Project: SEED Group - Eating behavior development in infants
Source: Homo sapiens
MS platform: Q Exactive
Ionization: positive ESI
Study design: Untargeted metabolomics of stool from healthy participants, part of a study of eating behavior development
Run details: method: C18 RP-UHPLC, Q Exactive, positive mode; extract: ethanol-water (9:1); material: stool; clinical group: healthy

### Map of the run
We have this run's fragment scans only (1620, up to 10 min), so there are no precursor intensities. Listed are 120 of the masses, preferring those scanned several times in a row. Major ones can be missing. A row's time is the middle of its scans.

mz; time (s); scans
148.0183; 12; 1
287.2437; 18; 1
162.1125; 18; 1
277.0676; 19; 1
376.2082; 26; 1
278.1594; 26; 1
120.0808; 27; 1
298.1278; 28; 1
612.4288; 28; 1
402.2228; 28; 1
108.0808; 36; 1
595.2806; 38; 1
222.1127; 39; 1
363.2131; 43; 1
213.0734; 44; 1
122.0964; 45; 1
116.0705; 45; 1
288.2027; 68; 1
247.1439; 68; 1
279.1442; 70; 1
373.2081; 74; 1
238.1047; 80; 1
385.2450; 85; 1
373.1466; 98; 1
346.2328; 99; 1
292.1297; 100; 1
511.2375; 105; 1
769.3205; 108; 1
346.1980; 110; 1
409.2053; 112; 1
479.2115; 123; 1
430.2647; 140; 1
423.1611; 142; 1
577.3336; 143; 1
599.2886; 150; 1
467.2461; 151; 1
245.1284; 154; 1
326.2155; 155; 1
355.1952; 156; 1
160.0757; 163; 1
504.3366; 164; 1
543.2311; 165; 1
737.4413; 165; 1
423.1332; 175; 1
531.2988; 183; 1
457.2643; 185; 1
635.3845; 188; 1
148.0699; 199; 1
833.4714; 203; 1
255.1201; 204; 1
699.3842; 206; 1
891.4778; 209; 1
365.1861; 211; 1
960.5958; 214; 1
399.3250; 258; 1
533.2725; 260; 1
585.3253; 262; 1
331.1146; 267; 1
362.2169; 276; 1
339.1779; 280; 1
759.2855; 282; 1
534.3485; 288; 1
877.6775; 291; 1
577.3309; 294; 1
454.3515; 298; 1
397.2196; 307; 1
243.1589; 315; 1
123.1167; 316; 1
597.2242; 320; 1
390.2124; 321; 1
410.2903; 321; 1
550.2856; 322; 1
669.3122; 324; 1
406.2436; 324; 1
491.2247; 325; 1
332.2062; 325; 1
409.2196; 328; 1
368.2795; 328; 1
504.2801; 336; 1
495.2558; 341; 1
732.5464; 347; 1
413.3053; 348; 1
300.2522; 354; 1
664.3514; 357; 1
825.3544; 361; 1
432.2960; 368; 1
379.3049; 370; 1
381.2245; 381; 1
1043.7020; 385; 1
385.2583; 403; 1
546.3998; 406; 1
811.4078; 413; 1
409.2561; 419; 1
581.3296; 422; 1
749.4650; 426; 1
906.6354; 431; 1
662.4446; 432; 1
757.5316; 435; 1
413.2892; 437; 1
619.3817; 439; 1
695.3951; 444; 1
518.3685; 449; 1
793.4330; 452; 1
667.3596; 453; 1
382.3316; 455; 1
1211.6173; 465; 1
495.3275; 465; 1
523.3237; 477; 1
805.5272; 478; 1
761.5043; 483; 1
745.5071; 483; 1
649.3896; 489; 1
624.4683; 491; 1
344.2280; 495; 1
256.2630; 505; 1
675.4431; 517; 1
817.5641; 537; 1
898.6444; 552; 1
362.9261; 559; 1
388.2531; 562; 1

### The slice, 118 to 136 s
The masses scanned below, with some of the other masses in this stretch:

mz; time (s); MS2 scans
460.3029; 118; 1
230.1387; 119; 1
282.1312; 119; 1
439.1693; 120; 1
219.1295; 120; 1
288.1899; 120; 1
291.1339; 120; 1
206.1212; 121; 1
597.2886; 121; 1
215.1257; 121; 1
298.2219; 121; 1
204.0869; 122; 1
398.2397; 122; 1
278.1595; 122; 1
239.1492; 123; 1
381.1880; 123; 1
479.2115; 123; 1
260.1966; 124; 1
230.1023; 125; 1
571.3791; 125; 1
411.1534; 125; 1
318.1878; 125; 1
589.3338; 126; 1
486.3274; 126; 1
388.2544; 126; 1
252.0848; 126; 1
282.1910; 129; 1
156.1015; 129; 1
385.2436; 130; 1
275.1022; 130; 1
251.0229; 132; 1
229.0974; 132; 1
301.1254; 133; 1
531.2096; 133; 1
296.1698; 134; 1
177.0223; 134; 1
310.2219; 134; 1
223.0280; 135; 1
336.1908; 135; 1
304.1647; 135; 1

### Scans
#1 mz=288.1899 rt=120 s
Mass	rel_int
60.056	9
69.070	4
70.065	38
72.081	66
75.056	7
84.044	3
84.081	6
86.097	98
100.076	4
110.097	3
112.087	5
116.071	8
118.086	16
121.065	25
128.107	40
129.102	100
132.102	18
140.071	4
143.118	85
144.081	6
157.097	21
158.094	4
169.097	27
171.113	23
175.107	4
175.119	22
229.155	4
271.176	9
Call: Ion C13H26N3O4+, likely [M+H]+ of C13H25N3O4; structure open. Confidence 0.97.
Annotated peaks: 70.065 C4H8N+; 72.081 C4H10N+; 75.056 C2H7N2O+; 84.081 C5H10N+; 86.097 C5H12N+; 112.087 C5H10N3+; 116.071 C5H10NO2+; 118.086 C5H12NO2+; 121.065 C8H9O+; 128.107 C7H14NO+; 129.102 C6H13N2O+; 132.102 C6H14NO2+; 143.118 C7H15N2O+; 144.081 C10H10N+; 157.097 C7H13N2O2+; 169.097 C8H13N2O2+; 171.113 C8H15N2O2+
Structure candidates for C13H25N3O4 [M+H]+, most likely first: Gly-Ile-Val, CCC(C)C(NC(=O)CN)C(=O)NC(C(=O)O)C(C)C 0.07; Gly-Val-Ile, CCC(C)C(NC(=O)C(NC(=O)CN)C(C)C)C(=O)O 0.06; not listed 0.87

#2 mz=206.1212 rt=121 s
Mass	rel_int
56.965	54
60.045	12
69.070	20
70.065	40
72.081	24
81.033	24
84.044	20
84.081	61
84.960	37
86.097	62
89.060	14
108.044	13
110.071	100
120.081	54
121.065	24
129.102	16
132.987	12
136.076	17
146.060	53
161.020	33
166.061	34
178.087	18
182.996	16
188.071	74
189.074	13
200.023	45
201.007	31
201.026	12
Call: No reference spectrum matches. No formula scored well. Low-mass fragments fit 129.102 C6H13N2O+, 89.060 C4H9O2+, 86.097 C5H12N+, 84.081 C5H10N+, 72.081 C4H10N+, 70.065 C4H8N+, 69.070 C5H9+, 60.045 C2H6NO+.

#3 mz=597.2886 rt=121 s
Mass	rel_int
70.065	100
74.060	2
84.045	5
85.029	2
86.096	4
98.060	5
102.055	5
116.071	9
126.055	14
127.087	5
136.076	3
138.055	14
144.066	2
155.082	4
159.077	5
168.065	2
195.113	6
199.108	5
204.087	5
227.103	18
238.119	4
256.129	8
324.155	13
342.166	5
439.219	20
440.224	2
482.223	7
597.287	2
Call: Ion C26H41N6O10+, likely [M+H]+ of C26H40N6O10; structure open. Confidence 0.97.
Annotated peaks: 70.065 C4H8N+; 84.045 C4H6NO+; 86.096 C5H12N+; 98.060 C5H8NO+; 102.055 C4H8NO2+; 116.071 C5H10NO2+; 126.055 C6H8NO2+; 127.087 C6H11N2O+; 138.055 C7H8NO2+; 159.077 C6H11N2O3+; 195.113 C10H15N2O2+; 199.108 C9H15N2O3+; 227.103 C10H15N2O4+; 256.129 C11H18N3O4+; 324.155 C15H22N3O5+; 342.166 C15H24N3O6+; 439.219 C20H31N4O7+; 482.223 C21H32N5O8+; 597.287 C26H41N6O10+ (precursor)

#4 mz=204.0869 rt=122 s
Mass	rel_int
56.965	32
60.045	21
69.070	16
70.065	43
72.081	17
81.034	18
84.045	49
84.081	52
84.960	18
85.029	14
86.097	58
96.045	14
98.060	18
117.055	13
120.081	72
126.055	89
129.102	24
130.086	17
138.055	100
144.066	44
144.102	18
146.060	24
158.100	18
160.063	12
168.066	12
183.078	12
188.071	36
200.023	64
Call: The ion is C8H14NO5+. Confidence 0.99.
Annotated peaks: 60.045 C2H6NO+; 69.070 C5H9+; 70.065 C4H8N+; 72.081 C4H10N+; 81.034 C5H5O+; 84.045 C4H6NO+; 84.081 C5H10N+; 85.029 C4H5O2+; 86.097 C5H12N+; 96.045 C5H6NO+; 98.060 C5H8NO+; 117.055 C5H9O3+ (loss of C3H5NO2); 126.055 C6H8NO2+ (loss of C2H6O3); 130.086 C6H12NO2+ (loss of C2H2O3); 138.055 C7H8NO2+; 144.066 C6H10NO3+ (loss of C2H4O2); 168.066 C8H10NO3+ (loss of 2 H2O)
Structure candidates for C8H15NO6 [M+H-H2O]+, most likely first: N-acetylglucosamine, CC(=O)NC1C(O)OC(CO)C(O)C1O 0.26; not listed 0.74

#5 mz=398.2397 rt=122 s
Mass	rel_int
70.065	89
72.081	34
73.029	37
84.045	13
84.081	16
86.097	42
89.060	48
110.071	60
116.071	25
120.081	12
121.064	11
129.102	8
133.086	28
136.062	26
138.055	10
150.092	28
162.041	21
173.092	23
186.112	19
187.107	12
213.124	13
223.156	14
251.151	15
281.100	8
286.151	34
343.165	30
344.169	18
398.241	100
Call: Ion formula probably C18H32N5O5+. Another ion of the same compound would help confirm this. Confidence 0.79.
Annotated peaks: 70.065 C4H8N+; 72.081 C4H10N+; 73.029 C3H5O2+; 84.045 C4H6NO+; 84.081 C5H10N+; 86.097 C5H12N+; 110.071 C5H8N3+; 116.071 C5H10NO2+; 120.081 C8H10N+; 121.064 C8H9O+; 129.102 C6H13N2O+; 136.062 C5H6N5+; 138.055 C7H8NO2+; 150.092 C9H12NO+; 162.041 C6H4N5O+; 173.092 C7H13N2O3+; 186.112 C9H16NO3+; 187.107 C8H15N2O3+; 213.124 C10H17N2O3+; 223.156 C11H19N4O+; 251.151 C12H19N4O2+; 286.151 C11H20N5O4+; 398.241 C18H32N5O5+ (precursor)

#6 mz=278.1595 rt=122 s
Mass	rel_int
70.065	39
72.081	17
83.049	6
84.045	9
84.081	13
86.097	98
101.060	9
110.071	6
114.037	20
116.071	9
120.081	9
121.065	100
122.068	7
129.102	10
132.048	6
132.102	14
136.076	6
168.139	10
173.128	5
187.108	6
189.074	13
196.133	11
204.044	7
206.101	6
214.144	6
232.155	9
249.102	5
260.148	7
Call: Ion formula probably C12H24NO6+. Confidence 0.80. Likely class: Carboxylic acids and derivatives.
Annotated peaks: 70.065 C4H8N+; 72.081 C4H10N+; 83.049 C5H7O+; 84.045 C4H6NO+; 84.081 C5H10N+; 86.097 C5H12N+; 101.060 C5H9O2+; 116.071 C5H10NO2+; 120.081 C8H10N+; 121.065 C8H9O+; 132.102 C6H14NO2+; 136.076 C8H10NO+; 168.139 C10H18NO+; 196.133 C11H18NO2+; 214.144 C11H20NO3+ (loss of CH2O2 + H2O); 232.155 C11H22NO4+ (loss of CH2O2); 260.148 C12H22NO5+ (loss of H2O)

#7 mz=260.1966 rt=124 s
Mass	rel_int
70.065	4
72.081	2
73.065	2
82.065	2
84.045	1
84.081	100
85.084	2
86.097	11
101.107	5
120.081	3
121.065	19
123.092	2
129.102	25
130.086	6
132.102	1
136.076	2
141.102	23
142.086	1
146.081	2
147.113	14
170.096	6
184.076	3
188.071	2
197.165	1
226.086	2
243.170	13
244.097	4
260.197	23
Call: Level 3: C12H25N3O3 | [M+H]+ | H-Lys-Leu-OH or isomer | CC(C)CC(NC(=O)C(N)CCCCN)C(=O)O Could also be Lysyl-Isoleucine (CCC(C)C(NC(=O)C(N)CCCCN)C(=O)O).
Annotated peaks: 84.081 C5H10N+; 86.097 C5H12N+; 101.107 C5H13N2+; 129.102 C6H13N2O+; 130.086 C6H12NO2+; 132.102 C6H14NO2+; 147.113 C6H15N2O2+; 197.165 C11H21N2O+ (loss of CH5NO2); 243.170 C12H23N2O3+ (loss of NH3); 260.197 C12H26N3O3+ (precursor)

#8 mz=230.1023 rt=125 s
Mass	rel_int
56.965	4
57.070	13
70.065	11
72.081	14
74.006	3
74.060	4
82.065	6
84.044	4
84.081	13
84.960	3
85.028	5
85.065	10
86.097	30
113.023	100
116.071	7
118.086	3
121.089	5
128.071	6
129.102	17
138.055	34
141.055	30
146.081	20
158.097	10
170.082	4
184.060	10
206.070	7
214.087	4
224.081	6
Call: Ion C10H16NO5+, likely [M+H]+ of C10H15NO5; structure open. Confidence 0.93. Likely class: Carboxylic acids and derivatives.
Annotated peaks: 57.070 C4H9+; 70.065 C4H8N+; 72.081 C4H10N+; 82.065 C5H8N+; 84.081 C5H10N+; 85.028 C4H5O2+; 85.065 C5H9O+; 86.097 C5H12N+; 113.023 C5H5O3+; 116.071 C5H10NO2+; 128.071 C6H10NO2+; 138.055 C7H8NO2+ (loss of C3H8O3); 141.055 C7H9O3+ (loss of C3H7NO2); 146.081 C6H12NO3+ (loss of C4H4O2); 170.082 C8H12NO3+ (loss of C2H4O2); 184.060 C8H10NO4+ (loss of C2H6O)

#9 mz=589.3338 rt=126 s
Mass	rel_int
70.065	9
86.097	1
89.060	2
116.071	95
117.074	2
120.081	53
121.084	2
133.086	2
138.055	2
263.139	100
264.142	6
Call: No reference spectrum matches. No formula scored well. Low-mass fragments fit 120.081 C8H10N+, 116.071 C5H10NO2+, 70.065 C4H8N+.

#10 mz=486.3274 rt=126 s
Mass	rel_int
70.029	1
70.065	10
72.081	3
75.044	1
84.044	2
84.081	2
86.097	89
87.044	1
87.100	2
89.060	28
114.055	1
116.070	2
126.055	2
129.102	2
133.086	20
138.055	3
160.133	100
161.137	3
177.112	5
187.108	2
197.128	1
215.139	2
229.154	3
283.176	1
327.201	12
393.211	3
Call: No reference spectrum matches. No formula scored well. Low-mass fragments fit 160.133 C8H18NO2+, 89.060 C4H9O2+, 86.097 C5H12N+, 70.065 C4H8N+.

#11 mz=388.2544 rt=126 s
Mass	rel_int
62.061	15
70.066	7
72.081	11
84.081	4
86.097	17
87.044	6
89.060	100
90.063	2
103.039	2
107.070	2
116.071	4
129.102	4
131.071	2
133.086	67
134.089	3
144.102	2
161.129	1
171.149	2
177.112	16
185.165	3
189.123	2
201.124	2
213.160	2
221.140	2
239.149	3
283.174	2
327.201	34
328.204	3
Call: [M+NH4]+ of C16H34O9, probably Octaethylene glycol, OCCOCCOCCOCCOCCOCCOCCOCCO. Confidence 0.86. Likely class: Organooxygen compounds.
Annotated peaks: 87.044 C4H7O2+; 89.060 C4H9O2+; 177.112 C8H17O4+; 327.201 C14H31O8+ (loss of C2H7NO)
Structure candidates for C16H34O9 [M+NH4]+, most likely first: Octaethylene glycol, OCCOCCOCCOCCOCCOCCOCCOCCO 0.86; not listed 0.14

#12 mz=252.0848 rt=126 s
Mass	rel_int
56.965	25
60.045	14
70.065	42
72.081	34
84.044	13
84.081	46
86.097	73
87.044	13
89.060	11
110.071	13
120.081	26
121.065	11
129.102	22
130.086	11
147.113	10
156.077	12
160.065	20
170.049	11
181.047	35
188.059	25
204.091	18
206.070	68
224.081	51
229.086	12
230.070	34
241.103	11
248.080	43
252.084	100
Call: Comes out with scan 8, and the two masses fit one molecule, C10H15NO5, as [M+H]+ there and [M+Na]+ here. The ion is then C10H15NNaO5+.

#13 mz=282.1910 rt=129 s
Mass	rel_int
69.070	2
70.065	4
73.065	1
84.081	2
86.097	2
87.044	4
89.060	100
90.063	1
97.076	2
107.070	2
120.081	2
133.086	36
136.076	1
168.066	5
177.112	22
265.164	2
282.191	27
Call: [M+NH4]+ of C12H24O6, probably 18-Crown-6, C1COCCOCCOCCOCCOCCO1. Confidence 0.79.
Annotated peaks: 87.044 C4H7O2+; 89.060 C4H9O2+; 177.112 C8H17O4+; 282.191 C12H28NO6+ (precursor)
Structure candidates for C12H24O6 [M+NH4]+, most likely first: 18-Crown-6, C1COCCOCCOCCOCCOCCO1 0.79; not listed 0.21

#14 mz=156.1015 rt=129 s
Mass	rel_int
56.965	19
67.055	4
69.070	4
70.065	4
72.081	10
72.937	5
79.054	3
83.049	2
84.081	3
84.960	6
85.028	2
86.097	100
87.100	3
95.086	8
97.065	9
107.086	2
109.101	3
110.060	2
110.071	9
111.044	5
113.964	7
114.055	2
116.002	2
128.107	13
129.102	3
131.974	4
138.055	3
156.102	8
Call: The ion is C8H14NO2+. Confidence 1.00.
Annotated peaks: 69.070 C5H9+ (loss of C3H5NO2); 72.081 C4H10N+ (loss of C4H4O2); 86.097 C5H12N+ (loss of C3H2O2); 95.086 C7H11+ (loss of CH3NO2); 97.065 C6H9O+ (loss of C2H5NO); 111.044 C6H7O2+ (loss of C2H7N); 128.107 C7H14NO+ (loss of CO); 156.102 C8H14NO2+ (precursor)

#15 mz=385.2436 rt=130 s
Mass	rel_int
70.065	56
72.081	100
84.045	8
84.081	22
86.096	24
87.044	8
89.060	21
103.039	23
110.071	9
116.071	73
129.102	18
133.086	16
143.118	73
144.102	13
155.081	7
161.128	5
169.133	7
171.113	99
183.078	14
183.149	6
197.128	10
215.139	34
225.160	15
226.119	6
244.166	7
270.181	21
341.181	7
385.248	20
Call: Ion C18H33N4O5+, likely [M+H]+ of C18H32N4O5; structure open. Confidence 0.98.
Annotated peaks: 70.065 C4H8N+; 72.081 C4H10N+; 84.045 C4H6NO+; 84.081 C5H10N+; 86.096 C5H12N+; 87.044 C4H7O2+; 103.039 C4H7O3+; 110.071 C5H8N3+; 116.071 C5H10NO2+; 129.102 C6H13N2O+; 143.118 C7H15N2O+; 144.102 C7H14NO2+; 155.081 C7H11N2O2+; 161.128 C7H17N2O2+; 169.133 C9H17N2O+; 171.113 C8H15N2O2+; 183.149 C10H19N2O+; 197.128 C10H17N2O2+; 215.139 C10H19N2O3+; 225.160 C12H21N2O2+; 226.119 C10H16N3O3+; 244.166 C11H22N3O3+; 270.181 C13H24N3O3+; 341.181 C15H25N4O5+ (loss of C3H8); 385.248 C18H33N4O5+ (precursor)

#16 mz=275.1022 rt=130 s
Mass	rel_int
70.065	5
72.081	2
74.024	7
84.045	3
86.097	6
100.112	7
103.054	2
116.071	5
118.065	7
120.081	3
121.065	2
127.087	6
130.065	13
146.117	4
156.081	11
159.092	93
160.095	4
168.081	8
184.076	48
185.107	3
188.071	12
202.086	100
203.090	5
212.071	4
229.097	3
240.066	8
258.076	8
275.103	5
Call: Formula C14H14N2O4 ([M+H]+), rings plus double bonds: 9. No structure assigned.
Annotated peaks: 70.065 C4H8N+; 74.024 C2H4NO2+; 116.071 C5H10NO2+; 118.065 C8H8N+; 127.087 C6H11N2O+; 130.065 C9H8N+; 156.081 C11H10N+; 159.092 C10H11N2+; 168.081 C12H10N+; 184.076 C12H10NO+ (loss of C2H5NO3); 188.071 C11H10NO2+ (loss of C3H5NO2); 202.086 C12H12NO2+ (loss of C2H3NO2); 240.066 C14H10NO3+ (loss of H2O + NH3); 258.076 C14H12NO4+ (loss of NH3); 275.103 C14H15N2O4+ (precursor)

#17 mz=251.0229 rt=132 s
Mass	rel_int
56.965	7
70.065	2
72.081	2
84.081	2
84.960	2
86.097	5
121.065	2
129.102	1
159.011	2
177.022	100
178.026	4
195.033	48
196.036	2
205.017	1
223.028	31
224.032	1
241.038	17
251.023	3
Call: Likely calcium adduct ion: CaC10H11O5+. Confidence 0.95.

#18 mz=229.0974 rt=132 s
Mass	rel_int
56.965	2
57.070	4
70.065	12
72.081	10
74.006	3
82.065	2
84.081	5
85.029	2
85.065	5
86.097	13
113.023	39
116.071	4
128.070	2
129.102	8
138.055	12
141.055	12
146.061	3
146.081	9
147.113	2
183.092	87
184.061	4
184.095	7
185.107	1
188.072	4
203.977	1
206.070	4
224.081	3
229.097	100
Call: Ion formula probably C13H13N2O2+. Confidence 0.55.
Annotated peaks: 70.065 C4H8N+; 85.065 C5H9O+; 138.055 C7H8NO2+ (loss of C6H5N); 183.092 C12H11N2+ (loss of CH2O2); 229.097 C13H13N2O2+ (precursor)

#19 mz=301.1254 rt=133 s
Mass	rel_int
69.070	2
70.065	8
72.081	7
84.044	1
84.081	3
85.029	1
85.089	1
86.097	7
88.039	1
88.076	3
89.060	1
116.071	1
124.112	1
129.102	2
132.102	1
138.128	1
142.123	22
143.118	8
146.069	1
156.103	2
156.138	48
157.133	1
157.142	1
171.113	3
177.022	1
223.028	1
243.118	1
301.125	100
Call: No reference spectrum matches. No formula scored well. Low-mass fragments fit 171.113 C8H15N2O2+, 143.118 C7H15N2O+, 142.123 C8H16NO+, 88.076 C4H10NO+, 86.097 C5H12N+, 84.081 C5H10N+, 72.081 C4H10N+, 70.065 C4H8N+.

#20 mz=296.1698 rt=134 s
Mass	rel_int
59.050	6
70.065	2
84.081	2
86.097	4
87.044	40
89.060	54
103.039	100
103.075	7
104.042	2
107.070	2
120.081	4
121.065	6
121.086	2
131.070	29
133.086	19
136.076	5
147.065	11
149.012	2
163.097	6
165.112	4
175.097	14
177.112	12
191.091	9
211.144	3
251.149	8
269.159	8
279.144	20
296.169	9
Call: Tentatively 1,4,7,10,13,16-hexaoxacyclooctadecan-2-one, O=C1COCCOCCOCCOCCOCCO1 (C12H22O7, [M+NH4]+). Confidence 0.65.
Annotated peaks: 59.050 C3H7O+; 87.044 C4H7O2+; 89.060 C4H9O2+; 103.039 C4H7O3+; 103.075 C5H11O2+; 121.065 C8H9O+; 131.070 C6H11O3+; 147.065 C6H11O4+; 163.097 C7H15O4+; 175.097 C8H15O4+; 177.112 C8H17O4+; 191.091 C8H15O5+; 251.149 C11H23O6+ (loss of CH3NO); 269.159 C11H25O7+ (loss of HCN); 279.144 C12H23O7+ (loss of NH3); 296.169 C12H26NO7+ (precursor)
Structure candidates for C12H22O7 [M+NH4]+, most likely first: 1,4,7,10,13,16-hexaoxacyclooctadecan-2-one, O=C1COCCOCCOCCOCCOCCO1 0.65; not listed 0.35

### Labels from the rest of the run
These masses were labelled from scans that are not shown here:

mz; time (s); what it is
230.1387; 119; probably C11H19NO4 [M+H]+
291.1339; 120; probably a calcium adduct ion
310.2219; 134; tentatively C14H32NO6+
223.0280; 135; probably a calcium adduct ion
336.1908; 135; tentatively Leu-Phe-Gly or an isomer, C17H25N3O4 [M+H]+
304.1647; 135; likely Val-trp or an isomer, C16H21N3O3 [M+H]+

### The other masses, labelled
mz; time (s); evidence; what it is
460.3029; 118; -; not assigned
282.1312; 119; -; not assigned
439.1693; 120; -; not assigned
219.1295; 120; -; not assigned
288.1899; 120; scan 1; probably C13H25N3O4 [M+H]+
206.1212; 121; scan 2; not assigned
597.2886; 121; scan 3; probably C26H40N6O10 [M+H]+
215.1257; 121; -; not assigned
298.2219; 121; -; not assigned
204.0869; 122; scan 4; C8H14NO5+
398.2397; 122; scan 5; tentatively C18H32N5O5+
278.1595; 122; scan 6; tentatively C12H24NO6+
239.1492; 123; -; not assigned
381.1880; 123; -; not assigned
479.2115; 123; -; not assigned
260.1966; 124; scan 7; tentatively H-Lys-Leu-OH or an isomer, C12H25N3O3 [M+H]+
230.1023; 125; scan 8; probably C10H15NO5 [M+H]+
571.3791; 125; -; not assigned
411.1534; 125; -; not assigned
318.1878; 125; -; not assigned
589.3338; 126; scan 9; not assigned
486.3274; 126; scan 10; not assigned
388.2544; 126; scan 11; likely Octaethylene glycol, C16H34O9 [M+NH4]+, usually a lab contaminant
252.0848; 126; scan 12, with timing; probably [M+Na]+ of the molecule that gives 230.1023 (C10H15NO5)
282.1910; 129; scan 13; likely 18-Crown-6, C12H24O6 [M+NH4]+, usually a lab contaminant
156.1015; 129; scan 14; C8H14NO2+
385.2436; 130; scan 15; probably C18H32N4O5 [M+H]+
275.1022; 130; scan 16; probably C14H14N2O4 [M+H]+
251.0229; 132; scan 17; probably a calcium adduct ion
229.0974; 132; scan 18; tentatively C13H13N2O2+
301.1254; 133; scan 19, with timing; probably [M+Na]+ of the molecule that gives 296.1698 (tentatively 1,4,7,10,13,16-hexaoxacyclooctadecan-2-one), usually a lab contaminant
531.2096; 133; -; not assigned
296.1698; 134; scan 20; tentatively 1,4,7,10,13,16-hexaoxacyclooctadecan-2-one, C12H22O7 [M+NH4]+, usually a lab contaminant
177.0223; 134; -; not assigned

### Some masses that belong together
- At 125 s, 2 masses probably come from one molecule, C10H15NO5: 230.1023 [M+H]+ and 252.0848 [M+Na]+.
- At 134 s, 2 masses probably come from one molecule, tentatively 1,4,7,10,13,16-hexaoxacyclooctadecan-2-one (C12H22O7), usually a lab contaminant: 296.1698 [M+NH4]+ and 301.1254 [M+Na]+.